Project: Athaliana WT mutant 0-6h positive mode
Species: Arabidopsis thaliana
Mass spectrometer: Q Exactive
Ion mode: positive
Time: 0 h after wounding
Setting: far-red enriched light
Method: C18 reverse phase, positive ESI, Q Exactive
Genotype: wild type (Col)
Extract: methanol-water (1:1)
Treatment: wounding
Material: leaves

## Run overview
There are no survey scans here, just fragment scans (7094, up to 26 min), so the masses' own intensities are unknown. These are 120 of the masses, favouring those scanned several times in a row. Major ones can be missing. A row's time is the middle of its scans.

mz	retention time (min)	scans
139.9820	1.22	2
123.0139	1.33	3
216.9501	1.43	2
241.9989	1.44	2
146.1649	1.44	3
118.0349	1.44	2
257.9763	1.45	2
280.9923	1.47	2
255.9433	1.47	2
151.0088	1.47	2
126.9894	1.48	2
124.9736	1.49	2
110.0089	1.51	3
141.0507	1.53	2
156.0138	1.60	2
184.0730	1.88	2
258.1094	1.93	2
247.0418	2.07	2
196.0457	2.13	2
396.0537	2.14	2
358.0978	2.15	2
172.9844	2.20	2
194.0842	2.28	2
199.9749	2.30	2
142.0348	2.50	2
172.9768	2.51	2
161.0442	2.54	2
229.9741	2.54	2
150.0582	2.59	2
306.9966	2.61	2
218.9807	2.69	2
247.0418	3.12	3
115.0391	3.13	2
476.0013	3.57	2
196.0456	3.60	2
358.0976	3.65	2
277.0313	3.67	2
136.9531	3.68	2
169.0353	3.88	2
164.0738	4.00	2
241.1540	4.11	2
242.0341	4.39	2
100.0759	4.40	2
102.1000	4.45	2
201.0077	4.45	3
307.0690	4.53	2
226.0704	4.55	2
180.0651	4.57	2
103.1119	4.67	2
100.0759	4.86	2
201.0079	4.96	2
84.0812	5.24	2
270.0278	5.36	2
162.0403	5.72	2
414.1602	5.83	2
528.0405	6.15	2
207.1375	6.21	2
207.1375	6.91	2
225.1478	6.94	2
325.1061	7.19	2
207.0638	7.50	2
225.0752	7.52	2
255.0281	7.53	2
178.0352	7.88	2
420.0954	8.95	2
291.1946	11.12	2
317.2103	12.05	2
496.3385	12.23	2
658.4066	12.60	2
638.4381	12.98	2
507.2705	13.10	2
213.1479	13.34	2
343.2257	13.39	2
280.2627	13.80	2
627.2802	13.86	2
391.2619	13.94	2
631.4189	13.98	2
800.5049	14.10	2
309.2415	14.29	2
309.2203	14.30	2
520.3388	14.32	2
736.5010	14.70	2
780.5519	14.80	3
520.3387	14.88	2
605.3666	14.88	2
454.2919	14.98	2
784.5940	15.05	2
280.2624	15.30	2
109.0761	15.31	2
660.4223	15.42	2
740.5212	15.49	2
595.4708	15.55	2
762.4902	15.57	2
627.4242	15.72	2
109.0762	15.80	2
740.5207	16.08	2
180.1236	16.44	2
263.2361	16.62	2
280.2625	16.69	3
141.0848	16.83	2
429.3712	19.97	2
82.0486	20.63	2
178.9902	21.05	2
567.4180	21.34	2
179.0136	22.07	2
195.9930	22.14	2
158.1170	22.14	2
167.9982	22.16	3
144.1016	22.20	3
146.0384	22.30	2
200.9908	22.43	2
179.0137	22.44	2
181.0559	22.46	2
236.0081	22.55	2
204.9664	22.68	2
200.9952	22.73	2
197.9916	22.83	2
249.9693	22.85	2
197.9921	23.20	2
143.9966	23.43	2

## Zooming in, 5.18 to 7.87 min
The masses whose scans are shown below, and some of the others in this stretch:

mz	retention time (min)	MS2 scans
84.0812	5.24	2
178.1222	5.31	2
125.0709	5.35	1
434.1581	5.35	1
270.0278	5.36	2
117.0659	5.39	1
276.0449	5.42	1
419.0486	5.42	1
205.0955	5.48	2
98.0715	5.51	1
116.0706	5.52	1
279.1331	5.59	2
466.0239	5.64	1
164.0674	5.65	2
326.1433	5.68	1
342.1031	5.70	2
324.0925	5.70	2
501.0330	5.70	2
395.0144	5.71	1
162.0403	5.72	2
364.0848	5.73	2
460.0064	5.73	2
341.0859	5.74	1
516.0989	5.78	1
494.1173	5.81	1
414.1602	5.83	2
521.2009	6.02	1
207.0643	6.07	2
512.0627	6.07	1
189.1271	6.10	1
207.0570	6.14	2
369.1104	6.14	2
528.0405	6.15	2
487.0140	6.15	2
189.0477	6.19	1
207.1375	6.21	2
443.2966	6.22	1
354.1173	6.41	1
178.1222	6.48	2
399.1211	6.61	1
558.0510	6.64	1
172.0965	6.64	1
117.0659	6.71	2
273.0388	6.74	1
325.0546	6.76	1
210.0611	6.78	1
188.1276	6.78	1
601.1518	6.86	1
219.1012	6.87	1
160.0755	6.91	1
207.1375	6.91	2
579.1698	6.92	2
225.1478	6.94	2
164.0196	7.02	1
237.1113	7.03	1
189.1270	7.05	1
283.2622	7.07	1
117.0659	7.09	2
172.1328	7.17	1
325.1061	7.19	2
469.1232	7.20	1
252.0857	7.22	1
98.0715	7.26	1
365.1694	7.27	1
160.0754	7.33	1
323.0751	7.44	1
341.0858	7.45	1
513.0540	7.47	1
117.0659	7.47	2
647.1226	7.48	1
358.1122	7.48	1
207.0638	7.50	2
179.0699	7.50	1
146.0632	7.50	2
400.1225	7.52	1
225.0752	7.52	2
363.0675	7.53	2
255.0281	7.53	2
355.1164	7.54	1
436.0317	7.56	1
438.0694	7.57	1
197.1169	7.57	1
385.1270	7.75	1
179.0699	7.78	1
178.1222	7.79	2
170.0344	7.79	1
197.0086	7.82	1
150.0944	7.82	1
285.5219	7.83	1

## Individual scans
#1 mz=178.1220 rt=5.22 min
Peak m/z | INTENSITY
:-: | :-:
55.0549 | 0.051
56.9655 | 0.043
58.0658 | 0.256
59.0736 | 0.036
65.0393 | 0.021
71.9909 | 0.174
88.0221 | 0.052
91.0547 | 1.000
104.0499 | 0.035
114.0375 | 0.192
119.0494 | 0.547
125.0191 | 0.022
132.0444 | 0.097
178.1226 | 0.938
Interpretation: The ion is C11H16NO+. Estimated probability 1.00.
Assigned peaks:
m/z 55.0549 C4H7+ (C7H9NO lost)
m/z 58.0658 C3H8N+ (C8H8O lost)
m/z 91.0547 C7H7+ (C4H9NO lost)
m/z 119.0494 C8H7O+ (C3H9N lost)
m/z 178.1226 precursor
Possible structures for C11H16NO [M]+ (probability):
trimethyl-(2-oxo-1-phenylethyl)azanium, C[N+](C)(C)C(C=O)c1ccccc1 0.09
(4-formylphenyl)methyl-trimethylazanium, C[N+](C)(C)Cc1ccc(C=O)cc1 0.09
trimethyl(phenacyl)azanium, C[N+](C)(C)CC(=O)c1ccccc1 0.07
other 0.75

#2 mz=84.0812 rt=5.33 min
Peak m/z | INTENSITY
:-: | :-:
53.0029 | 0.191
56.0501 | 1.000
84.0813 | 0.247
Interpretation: The ion is C5H10N+. Estimated probability 0.91.
Assigned peaks:
m/z 56.0501 C3H6N+ (C2H4 lost)
m/z 84.0813 precursor
Possible structures for C5H9N [M+H]+ (probability):
Pentanenitrile, CCCCC#N 0.16
2-methyl-3-methylideneazetidine, C=C1CNC1C 0.04
other 0.80

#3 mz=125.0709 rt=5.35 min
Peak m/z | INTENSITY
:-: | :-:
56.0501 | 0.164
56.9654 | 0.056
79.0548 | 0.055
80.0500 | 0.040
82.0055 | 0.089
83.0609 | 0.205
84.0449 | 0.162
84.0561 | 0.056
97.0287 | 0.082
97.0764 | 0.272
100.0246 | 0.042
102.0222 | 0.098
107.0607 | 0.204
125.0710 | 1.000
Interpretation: The ion is C6H9N2O+. Estimated probability 0.94.
Assigned peaks:
m/z 56.0501 C3H6N+ (C3H3NO lost)
m/z 80.0500 C5H6N+ (CH3NO lost)
m/z 83.0609 C4H7N2+ (C2H2O lost)
m/z 84.0449 C4H6NO+ (C2H3N lost)
m/z 97.0764 C5H9N2+ (CO lost)
m/z 107.0607 C6H7N2+ (H2O lost)
m/z 125.0710 precursor

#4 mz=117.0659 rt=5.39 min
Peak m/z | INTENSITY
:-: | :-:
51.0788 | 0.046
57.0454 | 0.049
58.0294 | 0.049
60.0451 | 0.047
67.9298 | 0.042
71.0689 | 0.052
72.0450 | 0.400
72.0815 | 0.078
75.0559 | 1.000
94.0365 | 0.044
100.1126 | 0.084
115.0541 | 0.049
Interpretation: Likely formula C4H8N2O2 ([M+H]+, ion C4H9N2O2+). Estimated probability 0.96.
Assigned peaks:
m/z 57.0454 C2H5N2+ (C2H4O2 lost)
m/z 58.0294 C2H4NO+ (C2H5NO lost)
m/z 60.0451 C2H6NO+ (C2H3NO lost)
m/z 72.0450 C3H6NO+ (CH3NO lost)
m/z 75.0559 C2H7N2O+ (C2H2O lost)
Possible structures for C4H8N2O2 [M+H]+ (probability):
CC(=O)NNC(C)=O 0.20
N-Acetylglycinamide, CC(=O)NCC(N)=O 0.11
N-(formamidomethyl)acetamide, CC(=O)NCNC=O 0.05
other 0.64

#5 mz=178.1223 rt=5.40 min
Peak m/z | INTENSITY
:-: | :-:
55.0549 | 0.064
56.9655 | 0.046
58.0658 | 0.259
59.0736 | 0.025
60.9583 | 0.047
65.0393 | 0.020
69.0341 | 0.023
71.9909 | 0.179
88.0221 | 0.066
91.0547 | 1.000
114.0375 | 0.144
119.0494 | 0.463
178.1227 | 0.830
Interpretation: The ion is C11H16NO+. Estimated probability 1.00.
Assigned peaks:
m/z 55.0549 C4H7+ (C7H9NO lost)
m/z 58.0658 C3H8N+ (C8H8O lost)
m/z 91.0547 C7H7+ (C4H9NO lost)
m/z 119.0494 C8H7O+ (C3H9N lost)
m/z 178.1227 precursor
Possible structures for C11H16NO [M]+ (probability):
trimethyl-(2-oxo-1-phenylethyl)azanium, C[N+](C)(C)C(C=O)c1ccccc1 0.09
(4-formylphenyl)methyl-trimethylazanium, C[N+](C)(C)Cc1ccc(C=O)cc1 0.09
trimethyl(phenacyl)azanium, C[N+](C)(C)CC(=O)c1ccccc1 0.07
other 0.75

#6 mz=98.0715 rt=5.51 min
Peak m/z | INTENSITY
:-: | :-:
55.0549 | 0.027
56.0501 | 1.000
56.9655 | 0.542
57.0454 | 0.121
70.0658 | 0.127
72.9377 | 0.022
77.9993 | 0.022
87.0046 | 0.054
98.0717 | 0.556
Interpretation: Likely formula C4H7N3 ([M+H]+, ion C4H8N3+). Estimated probability 0.91.
Assigned peaks:
m/z 56.0501 C3H6N+ (CH2N2 lost)
m/z 57.0454 C2H5N2+ (C2H3N lost)
m/z 98.0717 precursor

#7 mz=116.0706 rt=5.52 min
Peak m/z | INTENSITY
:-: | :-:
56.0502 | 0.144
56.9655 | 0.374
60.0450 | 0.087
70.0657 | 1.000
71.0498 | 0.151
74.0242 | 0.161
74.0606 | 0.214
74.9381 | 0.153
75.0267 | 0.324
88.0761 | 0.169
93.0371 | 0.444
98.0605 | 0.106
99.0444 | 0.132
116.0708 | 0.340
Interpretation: Likely formula C5H9NO2 ([M+H]+, ion C5H10NO2+). Estimated probability 0.95.
Assigned peaks:
m/z 56.0502 C3H6N+ (C2H4O2 lost)
m/z 60.0450 C2H6NO+ (C3H4O lost)
m/z 70.0657 C4H8N+ (CH2O2 lost)
m/z 71.0498 C4H7O+ (CH3NO lost)
m/z 74.0242 C2H4NO2+ (C3H6 lost)
m/z 74.0606 C3H8NO+ (C2H2O lost)
m/z 88.0761 C4H10NO+ (CO lost)
m/z 98.0605 C5H8NO+ (H2O lost)
m/z 99.0444 C5H7O2+ (NH3 lost)
m/z 116.0708 precursor
Possible structures for C5H9NO2 [M+H]+ (probability):
Allylglycine, C=CCC(N)C(=O)O 0.11
Proline, O=C(O)C1CCCN1 0.08
3-amino-5-methyloxolan-2-one, CC1CC(N)C(=O)O1 0.04
other 0.77

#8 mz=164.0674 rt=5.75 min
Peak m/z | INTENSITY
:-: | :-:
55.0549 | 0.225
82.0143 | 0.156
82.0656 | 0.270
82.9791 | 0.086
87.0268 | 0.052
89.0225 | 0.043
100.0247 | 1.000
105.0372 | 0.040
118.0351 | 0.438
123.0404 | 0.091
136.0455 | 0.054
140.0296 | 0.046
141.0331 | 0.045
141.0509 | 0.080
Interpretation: Reads as magnesium adduct ion (MgC8H12O2+). A better scan would help confirm this. Estimated probability 0.72.

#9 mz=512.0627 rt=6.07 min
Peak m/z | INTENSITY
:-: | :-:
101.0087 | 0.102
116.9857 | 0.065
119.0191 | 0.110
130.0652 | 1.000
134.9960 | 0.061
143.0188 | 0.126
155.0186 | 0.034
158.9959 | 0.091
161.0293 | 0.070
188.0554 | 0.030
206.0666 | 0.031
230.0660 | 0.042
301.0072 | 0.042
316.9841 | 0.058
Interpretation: Low-mass fragments fit 130.0652 C9H8N+. No confident formula. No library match.

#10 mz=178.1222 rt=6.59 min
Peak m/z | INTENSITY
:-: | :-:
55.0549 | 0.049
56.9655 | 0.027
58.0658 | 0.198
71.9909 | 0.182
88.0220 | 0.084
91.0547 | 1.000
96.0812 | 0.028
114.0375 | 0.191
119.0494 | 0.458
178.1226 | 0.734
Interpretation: The ion is C11H16NO+. Estimated probability 1.00.
Assigned peaks:
m/z 55.0549 C4H7+ (C7H9NO lost)
m/z 58.0658 C3H8N+ (C8H8O lost)
m/z 91.0547 C7H7+ (C4H9NO lost)
m/z 119.0494 C8H7O+ (C3H9N lost)
m/z 178.1226 precursor
Possible structures for C11H16NO [M]+ (probability):
trimethyl-(2-oxo-1-phenylethyl)azanium, C[N+](C)(C)C(C=O)c1ccccc1 0.09
(4-formylphenyl)methyl-trimethylazanium, C[N+](C)(C)Cc1ccc(C=O)cc1 0.09
trimethyl(phenacyl)azanium, C[N+](C)(C)CC(=O)c1ccccc1 0.07
other 0.75

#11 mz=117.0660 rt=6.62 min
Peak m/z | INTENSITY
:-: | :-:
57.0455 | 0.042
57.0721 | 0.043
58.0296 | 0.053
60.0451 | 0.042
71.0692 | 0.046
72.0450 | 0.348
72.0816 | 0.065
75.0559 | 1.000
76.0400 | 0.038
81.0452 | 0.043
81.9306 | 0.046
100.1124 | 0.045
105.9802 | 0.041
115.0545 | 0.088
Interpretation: Likely formula C4H8N2O2 ([M+H]+, ion C4H9N2O2+). Estimated probability 0.96.
Assigned peaks:
m/z 57.0455 C2H5N2+ (C2H4O2 lost)
m/z 58.0296 C2H4NO+ (C2H5NO lost)
m/z 60.0451 C2H6NO+ (C2H3NO lost)
m/z 72.0450 C3H6NO+ (CH3NO lost)
m/z 75.0559 C2H7N2O+ (C2H2O lost)
m/z 81.0452 C4H5N2+ (2 H2O lost)
Possible structures for C4H8N2O2 [M+H]+ (probability):
N-Acetylglycinamide, CC(=O)NCC(N)=O 0.15
CC(=O)NNC(C)=O 0.13
other 0.72

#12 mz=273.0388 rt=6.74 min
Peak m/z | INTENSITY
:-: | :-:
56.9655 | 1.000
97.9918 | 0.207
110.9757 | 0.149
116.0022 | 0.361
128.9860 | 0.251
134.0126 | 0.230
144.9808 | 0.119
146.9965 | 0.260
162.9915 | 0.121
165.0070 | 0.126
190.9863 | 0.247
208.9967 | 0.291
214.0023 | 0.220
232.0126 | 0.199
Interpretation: Reads as calcium adduct ion (CaC8H13N2O6+). Estimated probability 0.80.

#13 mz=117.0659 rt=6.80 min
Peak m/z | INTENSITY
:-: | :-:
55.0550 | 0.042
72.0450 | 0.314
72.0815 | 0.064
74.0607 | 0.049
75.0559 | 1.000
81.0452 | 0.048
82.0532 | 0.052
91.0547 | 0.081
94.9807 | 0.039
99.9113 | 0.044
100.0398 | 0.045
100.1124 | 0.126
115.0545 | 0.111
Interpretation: Likely formula C4H8N2O2 ([M+H]+, ion C4H9N2O2+). Estimated probability 0.95.
Assigned peaks:
m/z 72.0450 C3H6NO+ (CH3NO lost)
m/z 74.0607 C3H8NO+ (HNCO lost)
m/z 75.0559 C2H7N2O+ (C2H2O lost)
m/z 81.0452 C4H5N2+ (2 H2O lost)
m/z 100.0398 C4H6NO2+ (NH3 lost)
Possible structures for C4H8N2O2 [M+H]+ (probability):
CC(=O)NNC(C)=O 0.19
N-Acetylglycinamide, CC(=O)NCC(N)=O 0.11
N-(formamidomethyl)acetamide, CC(=O)NCNC=O 0.05
other 0.65

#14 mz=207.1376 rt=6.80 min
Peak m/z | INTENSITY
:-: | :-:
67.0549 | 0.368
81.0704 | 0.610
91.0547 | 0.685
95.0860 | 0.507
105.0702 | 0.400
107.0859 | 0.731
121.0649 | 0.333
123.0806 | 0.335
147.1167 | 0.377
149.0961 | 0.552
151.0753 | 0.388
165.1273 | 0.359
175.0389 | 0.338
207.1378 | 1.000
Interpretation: The ion is C13H19O2+. Estimated probability 0.98.
Assigned peaks:
m/z 67.0549 C5H7+ (C8H12O2 lost)
m/z 81.0704 C6H9+ (C7H10O2 lost)
m/z 91.0547 C7H7+ (C6H12O2 lost)
m/z 95.0860 C7H11+ (C6H8O2 lost)
m/z 105.0702 C8H9+ (C5H10O2 lost)
m/z 107.0859 C8H11+ (C5H8O2 lost)
m/z 121.0649 C8H9O+ (C5H10O lost)
m/z 123.0806 C8H11O+ (C5H8O lost)
m/z 147.1167 C11H15+ (C2H4O2 lost)
m/z 149.0961 C10H13O+ (C3H6O lost)
m/z 151.0753 C9H11O2+ (C4H8 lost)
m/z 165.1273 C11H17O+ (C2H2O lost)
m/z 207.1378 precursor

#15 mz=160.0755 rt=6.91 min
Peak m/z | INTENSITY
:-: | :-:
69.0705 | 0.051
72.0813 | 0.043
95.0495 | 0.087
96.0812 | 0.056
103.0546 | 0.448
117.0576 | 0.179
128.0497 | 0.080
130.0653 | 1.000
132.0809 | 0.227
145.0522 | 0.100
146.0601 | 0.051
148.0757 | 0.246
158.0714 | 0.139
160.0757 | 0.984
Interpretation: The ion is C10H10NO+. Estimated probability 1.00.
Assigned peaks:
m/z 95.0495 C6H7O+ (C4H3N lost)
m/z 103.0546 C8H7+ (C2H3NO lost)
m/z 117.0576 C8H7N+•
m/z 128.0497 C9H6N+ (CH4O lost)
m/z 130.0653 C9H8N+ (CH2O lost)
m/z 132.0809 C9H10N+ (CO lost)
m/z 145.0522 C9H7NO+•
m/z 146.0601 C9H8NO+ (CH2 lost)

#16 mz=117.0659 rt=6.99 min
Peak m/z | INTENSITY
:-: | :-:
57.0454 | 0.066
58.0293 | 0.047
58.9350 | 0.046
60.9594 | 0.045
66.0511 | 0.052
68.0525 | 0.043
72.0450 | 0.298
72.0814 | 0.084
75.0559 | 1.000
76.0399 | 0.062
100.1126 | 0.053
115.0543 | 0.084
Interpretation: Likely formula C4H8N2O2 ([M+H]+, ion C4H9N2O2+). Estimated probability 0.97.
Assigned peaks:
m/z 57.0454 C2H5N2+ (C2H4O2 lost)
m/z 58.0293 C2H4NO+ (C2H5NO lost)
m/z 72.0450 C3H6NO+ (CH3NO lost)
m/z 75.0559 C2H7N2O+ (C2H2O lost)
m/z 76.0399 C2H6NO2+ (C2H3N lost)
Possible structures for C4H8N2O2 [M+H]+ (probability):
N-Acetylglycinamide, CC(=O)NCC(N)=O 0.15
CC(=O)NNC(C)=O 0.13
other 0.72

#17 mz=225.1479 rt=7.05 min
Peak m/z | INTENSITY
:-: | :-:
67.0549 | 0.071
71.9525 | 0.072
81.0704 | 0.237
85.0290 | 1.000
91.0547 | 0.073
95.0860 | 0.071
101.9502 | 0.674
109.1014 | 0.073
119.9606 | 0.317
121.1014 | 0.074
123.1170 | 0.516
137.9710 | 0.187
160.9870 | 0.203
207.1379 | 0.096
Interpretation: Likely formula C13H20O3 ([M+H]+, ion C13H21O3+). Estimated probability 0.97.
Assigned peaks:
m/z 67.0549 C5H7+ (C8H14O3 lost)
m/z 81.0704 C6H9+ (C7H12O3 lost)
m/z 85.0290 C4H5O2+ (C9H16O lost)
m/z 91.0547 C7H7+ (C6H14O3 lost)
m/z 95.0860 C7H11+ (C6H10O3 lost)
m/z 109.1014 C8H13+ (C5H8O3 lost)
m/z 121.1014 C9H13+ (C4H8O3 lost)
m/z 123.1170 C9H15+ (C4H6O3 lost)
m/z 207.1379 C13H19O2+ (H2O lost)

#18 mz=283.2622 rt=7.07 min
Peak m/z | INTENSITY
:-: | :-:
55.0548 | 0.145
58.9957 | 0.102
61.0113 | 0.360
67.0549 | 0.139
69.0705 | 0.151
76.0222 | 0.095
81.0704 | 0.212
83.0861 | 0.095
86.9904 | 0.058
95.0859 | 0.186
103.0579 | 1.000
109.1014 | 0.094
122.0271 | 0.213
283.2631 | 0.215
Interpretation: The ion is C18H35O2+. Much of the strong signal is not assigned to this ion.

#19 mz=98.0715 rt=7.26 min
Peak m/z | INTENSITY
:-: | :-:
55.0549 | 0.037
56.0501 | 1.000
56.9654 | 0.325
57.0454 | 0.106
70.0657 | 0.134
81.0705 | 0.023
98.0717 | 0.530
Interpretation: Likely formula C4H7N3 ([M+H]+, ion C4H8N3+). Estimated probability 0.90.
Assigned peaks:
m/z 56.0501 C3H6N+ (CH2N2 lost)
m/z 57.0454 C2H5N2+ (C2H3N lost)
m/z 98.0717 precursor

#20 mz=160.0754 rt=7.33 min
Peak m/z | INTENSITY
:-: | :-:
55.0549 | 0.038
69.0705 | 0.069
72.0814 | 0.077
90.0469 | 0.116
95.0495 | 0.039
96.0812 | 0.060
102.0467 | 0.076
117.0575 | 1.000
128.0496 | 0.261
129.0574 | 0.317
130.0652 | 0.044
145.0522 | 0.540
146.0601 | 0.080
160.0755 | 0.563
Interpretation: The ion is C10H10NO+. Estimated probability 1.00.
Assigned peaks:
m/z 90.0469 C7H6+•
m/z 117.0575 C8H7N+•
m/z 128.0496 C9H6N+ (CH4O lost)
m/z 129.0574 C9H7N+•
m/z 130.0652 C9H8N+ (CH2O lost)
m/z 145.0522 C9H7NO+•
m/z 146.0601 C9H8NO+ (CH2 lost)
m/z 160.0755 precursor

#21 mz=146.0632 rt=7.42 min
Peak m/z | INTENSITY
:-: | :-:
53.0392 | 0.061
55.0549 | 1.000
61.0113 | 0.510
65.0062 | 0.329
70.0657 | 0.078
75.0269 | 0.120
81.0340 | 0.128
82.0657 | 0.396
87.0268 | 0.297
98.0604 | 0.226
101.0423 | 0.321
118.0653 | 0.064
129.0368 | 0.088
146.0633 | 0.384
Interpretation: The ion is C6H12NOS+. Estimated probability 1.00. Likely class: Sulfoxides.
Assigned peaks:
m/z 53.0392 C4H5+ (C2H7NOS lost)
m/z 55.0549 C4H7+ (C2H5NOS lost)
m/z 61.0113 C2H5S+ (C4H7NO lost)
m/z 65.0062 CH5OS+ (C5H7N lost)
m/z 70.0657 C4H8N+ (C2H4OS lost)
m/z 75.0269 C3H7S+ (C3H5NO lost)
m/z 81.0340 C5H5O+
m/z 82.0657 C5H8N+ (CH4OS lost)
m/z 87.0268 C4H7S+ (C2H5NO lost)
m/z 98.0604 C5H8NO+ (CH4S lost)
m/z 101.0423 C5H9S+ (CH3NO lost)
m/z 129.0368 C6H9OS+ (NH3 lost)
m/z 146.0633 precursor

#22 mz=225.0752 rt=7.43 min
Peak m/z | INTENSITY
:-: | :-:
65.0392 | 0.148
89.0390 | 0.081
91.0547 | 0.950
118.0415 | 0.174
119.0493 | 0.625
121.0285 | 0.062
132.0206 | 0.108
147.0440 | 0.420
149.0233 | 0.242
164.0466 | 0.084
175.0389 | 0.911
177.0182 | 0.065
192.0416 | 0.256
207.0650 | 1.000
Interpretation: [M+H]+, C11H12O5, C(=Cc1cc(OC)c(O)c(OC)c1)C(=O)O, Sinapic acid [level 2].
Assigned peaks:
m/z 65.0392 C5H5+ (C6H8O5 lost)
m/z 89.0390 C7H5+ (C4H8O5 lost)
m/z 91.0547 C7H7+ benzyl/tropylium
m/z 118.0415 C8H6O+•
m/z 119.0493 C8H7O+ (C3H6O4 lost)
m/z 121.0285 C7H5O2+ (C4H8O3 lost)
m/z 147.0440 C9H7O2+ coumaroyl acylium
m/z 149.0233 C8H5O3+ (C3H8O2 lost)
m/z 175.0389 C10H7O3+
m/z 177.0182 C9H5O4+
m/z 192.0416 C10H8O4+•
m/z 207.0650 C11H11O4+ (H2O lost)

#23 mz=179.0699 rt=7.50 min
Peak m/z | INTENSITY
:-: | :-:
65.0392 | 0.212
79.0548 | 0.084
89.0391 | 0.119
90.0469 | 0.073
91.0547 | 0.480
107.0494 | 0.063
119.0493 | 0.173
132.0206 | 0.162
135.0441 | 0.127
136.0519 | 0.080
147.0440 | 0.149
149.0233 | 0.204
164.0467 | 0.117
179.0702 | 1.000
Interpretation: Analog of Citropten (COc1cc(OC)c2ccc(=O)oc2c1); mass difference -27.9949, -CO. That gives C10H10O3 ([M+H]+). Treat the relationship as a lead only.
Assigned peaks:
m/z 65.0392 C5H5+ (C5H6O3 lost)
m/z 79.0548 C6H7+ (C4H4O3 lost)
m/z 89.0391 C7H5+ (C3H6O3 lost)
m/z 90.0469 C7H6+•
m/z 91.0547 C7H7+ (C3H4O3 lost)
m/z 107.0494 C7H7O+ (C3H4O2 lost)
m/z 119.0493 C8H7O+ (C2H4O2 lost)
m/z 135.0441 C8H7O2+ (C2H4O lost)
m/z 136.0519 C8H8O2+•
m/z 147.0440 C9H7O2+ (CH4O lost)
m/z 149.0233 C8H5O3+ (C2H6 lost)
m/z 164.0467 C9H8O3+•
m/z 179.0702 precursor

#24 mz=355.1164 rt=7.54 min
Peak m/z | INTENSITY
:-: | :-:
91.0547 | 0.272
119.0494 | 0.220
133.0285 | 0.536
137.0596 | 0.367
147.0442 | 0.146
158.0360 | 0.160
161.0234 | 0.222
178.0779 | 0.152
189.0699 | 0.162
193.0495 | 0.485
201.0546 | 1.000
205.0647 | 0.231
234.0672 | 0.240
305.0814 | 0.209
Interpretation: Likely formula C20H18O6 ([M+H]+, ion C20H19O6+). Estimated probability 0.85.
Assigned peaks:
m/z 91.0547 C7H7+
m/z 119.0494 C8H7O+
m/z 133.0285 C8H5O2+
m/z 137.0596 C8H9O2+
m/z 147.0442 C9H7O2+
m/z 158.0360 C10H6O2+•
m/z 161.0234 C9H5O3+ (C11H14O3 lost)
m/z 178.0779 C14H10+•
m/z 189.0699 C15H9+ (C5H10O6 lost)
m/z 193.0495 C10H9O4+ (C10H10O2 lost)
m/z 201.0546 C12H9O3+ (C8H10O3 lost)
m/z 205.0647 C15H9O+ (C5H10O5 lost)
m/z 305.0814 C19H13O4+

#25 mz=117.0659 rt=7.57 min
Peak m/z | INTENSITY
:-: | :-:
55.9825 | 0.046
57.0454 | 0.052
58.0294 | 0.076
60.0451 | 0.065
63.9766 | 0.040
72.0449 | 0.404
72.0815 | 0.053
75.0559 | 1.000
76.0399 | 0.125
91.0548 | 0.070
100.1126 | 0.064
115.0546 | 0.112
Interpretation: Likely formula C4H8N2O2 ([M+H]+, ion C4H9N2O2+). Estimated probability 0.96.
Assigned peaks:
m/z 57.0454 C2H5N2+ (C2H4O2 lost)
m/z 58.0294 C2H4NO+ (C2H5NO lost)
m/z 60.0451 C2H6NO+ (C2H3NO lost)
m/z 72.0449 C3H6NO+ (CH3NO lost)
m/z 75.0559 C2H7N2O+ (C2H2O lost)
m/z 76.0399 C2H6NO2+ (C2H3N lost)
Possible structures for C4H8N2O2 [M+H]+ (probability):
N-Acetylglycinamide, CC(=O)NCC(N)=O 0.15
CC(=O)NNC(C)=O 0.13
other 0.72

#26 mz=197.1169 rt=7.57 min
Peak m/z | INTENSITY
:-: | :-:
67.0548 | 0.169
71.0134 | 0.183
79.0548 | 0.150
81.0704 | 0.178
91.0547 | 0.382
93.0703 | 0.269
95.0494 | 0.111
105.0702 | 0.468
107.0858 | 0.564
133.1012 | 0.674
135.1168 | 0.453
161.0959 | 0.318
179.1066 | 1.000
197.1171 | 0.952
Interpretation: Formula C11H16O3, ion [M+H]+. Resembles Loliolide (C12(C)CC(O)CC(C)(C)C1=CC(=O)O2) but not peak for peak; possibly an isomer.
Assigned peaks:
m/z 79.0548 C6H7+ (C5H10O3 lost)
m/z 81.0704 C6H9+ (C5H8O3 lost)
m/z 91.0547 C7H7+ (C4H10O3 lost)
m/z 93.0703 C7H9+ (C4H8O3 lost)
m/z 95.0494 C6H7O+ (C5H10O2 lost)
m/z 105.0702 C8H9+ (C3H8O3 lost)
m/z 107.0858 C8H11+ (C3H6O3 lost)
m/z 133.1012 C10H13+ (CH2O2 + H2O lost)
m/z 135.1168 C10H15+ (CH2O3 lost)
m/z 161.0959 C11H13O+ (2 H2O lost)
m/z 179.1066 C11H15O2+ (H2O lost)
m/z 197.1171 precursor

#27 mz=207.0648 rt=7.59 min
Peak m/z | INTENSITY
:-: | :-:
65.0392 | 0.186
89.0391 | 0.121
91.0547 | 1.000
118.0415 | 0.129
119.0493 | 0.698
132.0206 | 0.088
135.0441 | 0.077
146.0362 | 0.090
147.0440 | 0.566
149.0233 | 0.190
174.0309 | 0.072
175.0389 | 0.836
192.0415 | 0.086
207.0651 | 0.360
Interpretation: The ion is C11H11O4+. Estimated probability 1.00.
Assigned peaks:
m/z 65.0392 C5H5+ (C6H6O4 lost)
m/z 89.0391 C7H5+ (C4H6O4 lost)
m/z 91.0547 C7H7+ (C4H4O4 lost)
m/z 118.0415 C8H6O+•
m/z 119.0493 C8H7O+ (C3H4O3 lost)
m/z 135.0441 C8H7O2+ (C3H4O2 lost)
m/z 147.0440 C9H7O2+ (C2H4O2 lost)
m/z 149.0233 C8H5O3+ (C3H6O lost)
m/z 175.0389 C10H7O3+ (CH4O lost)
m/z 207.0651 precursor

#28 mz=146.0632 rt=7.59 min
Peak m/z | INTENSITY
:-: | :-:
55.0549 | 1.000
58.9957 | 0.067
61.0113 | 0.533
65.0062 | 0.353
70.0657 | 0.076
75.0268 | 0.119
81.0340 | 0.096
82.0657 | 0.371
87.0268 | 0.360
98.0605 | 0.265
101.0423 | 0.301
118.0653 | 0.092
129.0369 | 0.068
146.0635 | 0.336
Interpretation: The ion is C6H12NOS+. Estimated probability 1.00. Likely class: Sulfoxides.
Assigned peaks:
m/z 55.0549 C4H7+ (C2H5NOS lost)
m/z 58.9957 C2H3S+ (C4H9NO lost)
m/z 61.0113 C2H5S+ (C4H7NO lost)
m/z 65.0062 CH5OS+ (C5H7N lost)
m/z 70.0657 C4H8N+ (C2H4OS lost)
m/z 75.0268 C3H7S+ (C3H5NO lost)
m/z 81.0340 C5H5O+
m/z 82.0657 C5H8N+ (CH4OS lost)
m/z 87.0268 C4H7S+ (C2H5NO lost)
m/z 98.0605 C5H8NO+ (CH4S lost)
m/z 101.0423 C5H9S+ (CH3NO lost)
m/z 129.0369 C6H9OS+ (NH3 lost)
m/z 146.0635 precursor

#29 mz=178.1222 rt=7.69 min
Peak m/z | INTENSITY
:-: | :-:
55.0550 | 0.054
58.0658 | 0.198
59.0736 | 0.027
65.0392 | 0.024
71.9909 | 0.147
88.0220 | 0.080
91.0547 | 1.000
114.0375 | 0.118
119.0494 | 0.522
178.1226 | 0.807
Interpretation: The ion is C11H16NO+. Estimated probability 1.00.
Assigned peaks:
m/z 55.0550 C4H7+ (C7H9NO lost)
m/z 58.0658 C3H8N+ (C8H8O lost)
m/z 91.0547 C7H7+ (C4H9NO lost)
m/z 119.0494 C8H7O+ (C3H9N lost)
m/z 178.1226 precursor
Possible structures for C11H16NO [M]+ (probability):
trimethyl-(2-oxo-1-phenylethyl)azanium, C[N+](C)(C)C(C=O)c1ccccc1 0.09
(4-formylphenyl)methyl-trimethylazanium, C[N+](C)(C)Cc1ccc(C=O)cc1 0.09
trimethyl(phenacyl)azanium, C[N+](C)(C)CC(=O)c1ccccc1 0.07
other 0.75

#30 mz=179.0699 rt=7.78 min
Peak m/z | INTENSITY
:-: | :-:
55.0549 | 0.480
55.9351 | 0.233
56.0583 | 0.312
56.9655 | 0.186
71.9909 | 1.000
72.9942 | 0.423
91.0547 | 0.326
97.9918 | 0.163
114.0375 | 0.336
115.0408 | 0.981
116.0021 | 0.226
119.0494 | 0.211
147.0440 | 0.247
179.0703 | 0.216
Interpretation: Likely formula C10H10O3 ([M+H]+, ion C10H11O3+). Much of the strong signal is not assigned to this ion.

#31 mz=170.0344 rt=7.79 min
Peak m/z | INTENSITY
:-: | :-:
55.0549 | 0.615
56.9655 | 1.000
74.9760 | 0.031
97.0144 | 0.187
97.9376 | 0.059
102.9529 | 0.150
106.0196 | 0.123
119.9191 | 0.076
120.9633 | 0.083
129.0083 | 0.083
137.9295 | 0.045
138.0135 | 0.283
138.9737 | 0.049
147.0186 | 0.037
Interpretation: Neutral losses: CH2O2 + H2O to 106.0196. No confident formula. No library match.

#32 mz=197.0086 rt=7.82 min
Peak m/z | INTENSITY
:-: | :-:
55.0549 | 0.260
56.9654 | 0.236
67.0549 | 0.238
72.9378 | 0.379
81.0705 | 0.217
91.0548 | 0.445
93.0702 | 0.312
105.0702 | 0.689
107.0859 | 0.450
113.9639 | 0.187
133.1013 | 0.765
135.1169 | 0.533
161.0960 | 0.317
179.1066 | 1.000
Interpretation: No confident formula. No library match.

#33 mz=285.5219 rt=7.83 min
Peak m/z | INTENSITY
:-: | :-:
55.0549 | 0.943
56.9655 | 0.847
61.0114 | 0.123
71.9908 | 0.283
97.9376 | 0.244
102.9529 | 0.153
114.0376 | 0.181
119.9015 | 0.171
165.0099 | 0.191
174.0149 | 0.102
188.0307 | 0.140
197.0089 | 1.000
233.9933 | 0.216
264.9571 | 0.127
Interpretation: Low-mass fragments fit 55.0549 C4H7+. No confident formula. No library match.

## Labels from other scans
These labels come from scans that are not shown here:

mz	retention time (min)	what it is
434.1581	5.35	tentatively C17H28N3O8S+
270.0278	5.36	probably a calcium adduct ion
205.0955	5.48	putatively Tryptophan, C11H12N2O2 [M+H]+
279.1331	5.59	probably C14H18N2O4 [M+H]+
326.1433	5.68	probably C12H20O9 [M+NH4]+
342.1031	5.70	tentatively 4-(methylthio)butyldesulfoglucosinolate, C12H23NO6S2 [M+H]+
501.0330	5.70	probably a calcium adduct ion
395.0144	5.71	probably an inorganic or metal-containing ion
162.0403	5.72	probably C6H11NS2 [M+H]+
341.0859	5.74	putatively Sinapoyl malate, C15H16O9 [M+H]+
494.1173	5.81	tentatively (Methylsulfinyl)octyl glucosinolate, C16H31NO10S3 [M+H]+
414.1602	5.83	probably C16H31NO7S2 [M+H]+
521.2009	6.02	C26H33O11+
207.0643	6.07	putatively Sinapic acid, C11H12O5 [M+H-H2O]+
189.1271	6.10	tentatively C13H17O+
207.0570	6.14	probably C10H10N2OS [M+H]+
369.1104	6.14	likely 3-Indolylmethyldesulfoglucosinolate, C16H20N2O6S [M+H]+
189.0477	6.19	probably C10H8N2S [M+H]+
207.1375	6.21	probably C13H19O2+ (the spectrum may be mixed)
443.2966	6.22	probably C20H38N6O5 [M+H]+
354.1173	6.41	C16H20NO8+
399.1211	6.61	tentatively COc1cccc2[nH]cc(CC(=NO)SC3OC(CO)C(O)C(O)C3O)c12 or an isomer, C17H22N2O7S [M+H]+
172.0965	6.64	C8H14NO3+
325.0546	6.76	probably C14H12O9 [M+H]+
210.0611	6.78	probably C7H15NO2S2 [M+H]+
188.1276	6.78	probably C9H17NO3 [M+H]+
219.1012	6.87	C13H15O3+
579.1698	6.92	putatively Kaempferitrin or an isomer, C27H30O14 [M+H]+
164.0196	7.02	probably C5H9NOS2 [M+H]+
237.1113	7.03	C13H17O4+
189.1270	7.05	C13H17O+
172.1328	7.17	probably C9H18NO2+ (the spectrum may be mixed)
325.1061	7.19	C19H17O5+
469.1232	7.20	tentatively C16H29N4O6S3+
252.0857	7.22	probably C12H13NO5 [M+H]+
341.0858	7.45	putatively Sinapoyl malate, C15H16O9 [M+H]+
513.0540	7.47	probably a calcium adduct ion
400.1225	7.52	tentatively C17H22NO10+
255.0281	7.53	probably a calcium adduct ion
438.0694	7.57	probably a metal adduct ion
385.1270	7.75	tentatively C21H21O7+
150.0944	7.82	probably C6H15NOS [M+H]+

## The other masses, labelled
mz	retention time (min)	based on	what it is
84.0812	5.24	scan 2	C5H10N+
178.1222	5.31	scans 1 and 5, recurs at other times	C11H16NO+ (perhaps background, or a peak's tail)
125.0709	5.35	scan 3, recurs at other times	C6H9N2O+ (perhaps background, or a peak's tail)
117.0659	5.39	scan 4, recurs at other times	probably C4H8N2O2 [M+H]+ (perhaps background, or a peak's tail)
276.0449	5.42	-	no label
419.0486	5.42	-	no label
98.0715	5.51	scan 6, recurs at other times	probably C4H7N3 [M+H]+ (perhaps background, or a peak's tail)
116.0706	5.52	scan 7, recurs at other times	probably C5H9NO2 [M+H]+ (perhaps background, or a peak's tail)
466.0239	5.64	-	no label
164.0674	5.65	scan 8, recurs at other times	probably a magnesium adduct ion (perhaps background, or a peak's tail)
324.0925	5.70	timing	probably [M+H-H2O]+ of the molecule that gives 342.1031 (tentatively 4-(methylthio)butyldesulfoglucosinolate)
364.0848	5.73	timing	probably [M+Na]+ of the molecule that gives 342.1031 (tentatively 4-(methylthio)butyldesulfoglucosinolate)
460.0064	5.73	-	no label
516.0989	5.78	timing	probably [M+Na]+ of the molecule that gives 494.1173 (tentatively (Methylsulfinyl)octyl glucosinolate)
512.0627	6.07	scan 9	no label
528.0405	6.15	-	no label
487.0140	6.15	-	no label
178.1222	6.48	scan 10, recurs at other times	C11H16NO+ (perhaps background, or a peak's tail)
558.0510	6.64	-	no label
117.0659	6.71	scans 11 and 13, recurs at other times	probably C4H8N2O2 [M+H]+ (perhaps background, or a peak's tail)
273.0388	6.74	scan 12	probably a calcium adduct ion
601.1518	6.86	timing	probably [M+Na]+ of the molecule that gives 579.1698 (putatively Kaempferitrin or an isomer)
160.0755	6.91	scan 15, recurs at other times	C10H10NO+ (perhaps background, or a peak's tail)
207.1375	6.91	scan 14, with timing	probably [M+H-H2O]+ of the molecule that gives 225.1478 (C13H20O3)
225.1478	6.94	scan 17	probably C13H20O3 [M+H]+
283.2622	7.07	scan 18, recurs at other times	probably C18H35O2+ (the spectrum may be mixed) (perhaps background, or a peak's tail)
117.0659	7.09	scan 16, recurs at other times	probably C4H8N2O2 [M+H]+ (perhaps background, or a peak's tail)
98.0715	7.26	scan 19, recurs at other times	probably C4H7N3 [M+H]+ (perhaps background, or a peak's tail)
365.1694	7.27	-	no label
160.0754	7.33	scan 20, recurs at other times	C10H10NO+ (perhaps background, or a peak's tail)
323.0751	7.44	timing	probably [M+H-H2O]+ of the molecule that gives 341.0858 (putatively Sinapoyl malate)
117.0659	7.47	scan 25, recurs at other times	probably C4H8N2O2 [M+H]+ (perhaps background, or a peak's tail)
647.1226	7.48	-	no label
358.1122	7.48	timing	probably [M+NH4]+ of the molecule that gives 341.0858 (putatively Sinapoyl malate)
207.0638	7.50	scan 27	C11H11O4+
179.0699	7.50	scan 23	probably C10H10O3 [M+H]+
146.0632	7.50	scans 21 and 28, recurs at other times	C6H12NOS+ (perhaps background, or a peak's tail)
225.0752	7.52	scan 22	putatively Sinapic acid, C11H12O5 [M+H]+
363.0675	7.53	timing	probably [M+Na]+ of the molecule that gives 341.0858 (putatively Sinapoyl malate)
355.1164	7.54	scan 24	probably C20H18O6 [M+H]+
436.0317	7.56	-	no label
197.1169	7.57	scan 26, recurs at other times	tentatively Loliolide or an isomer, C11H16O3 [M+H]+ (perhaps background, or a peak's tail)
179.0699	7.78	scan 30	probably C10H10O3 [M+H]+ (the spectrum may be mixed)
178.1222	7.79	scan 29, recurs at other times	C11H16NO+ (perhaps background, or a peak's tail)
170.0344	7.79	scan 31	no label
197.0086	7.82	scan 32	no label
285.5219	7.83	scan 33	no label

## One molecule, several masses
- At 5.70 min, 3 masses probably come from one molecule, tentatively 4-(methylthio)butyldesulfoglucosinolate (C12H23NO6S2): 342.1031 [M+H]+, 364.0848 [M+Na]+ and 324.0925 [M+H-H2O]+.
- At 5.81 min, 2 masses probably come from one molecule, tentatively (Methylsulfinyl)octyl glucosinolate (C16H31NO10S3): 494.1173 [M+H]+ and 516.0989 [M+Na]+.
- At 6.92 min, 2 masses probably come from one molecule, putatively Kaempferitrin or an isomer (C27H30O14): 579.1698 [M+H]+ and 601.1518 [M+Na]+.
- At 6.94 min, 2 masses probably come from one molecule, C13H20O3: 225.1478 [M+H]+ and 207.1375 [M+H-H2O]+.
- At 7.45 min, 4 masses probably come from one molecule, putatively Sinapoyl malate (C15H16O9): 341.0858 [M+H]+, 363.0675 [M+Na]+, 358.1122 [M+NH4]+ and 323.0751 [M+H-H2O]+.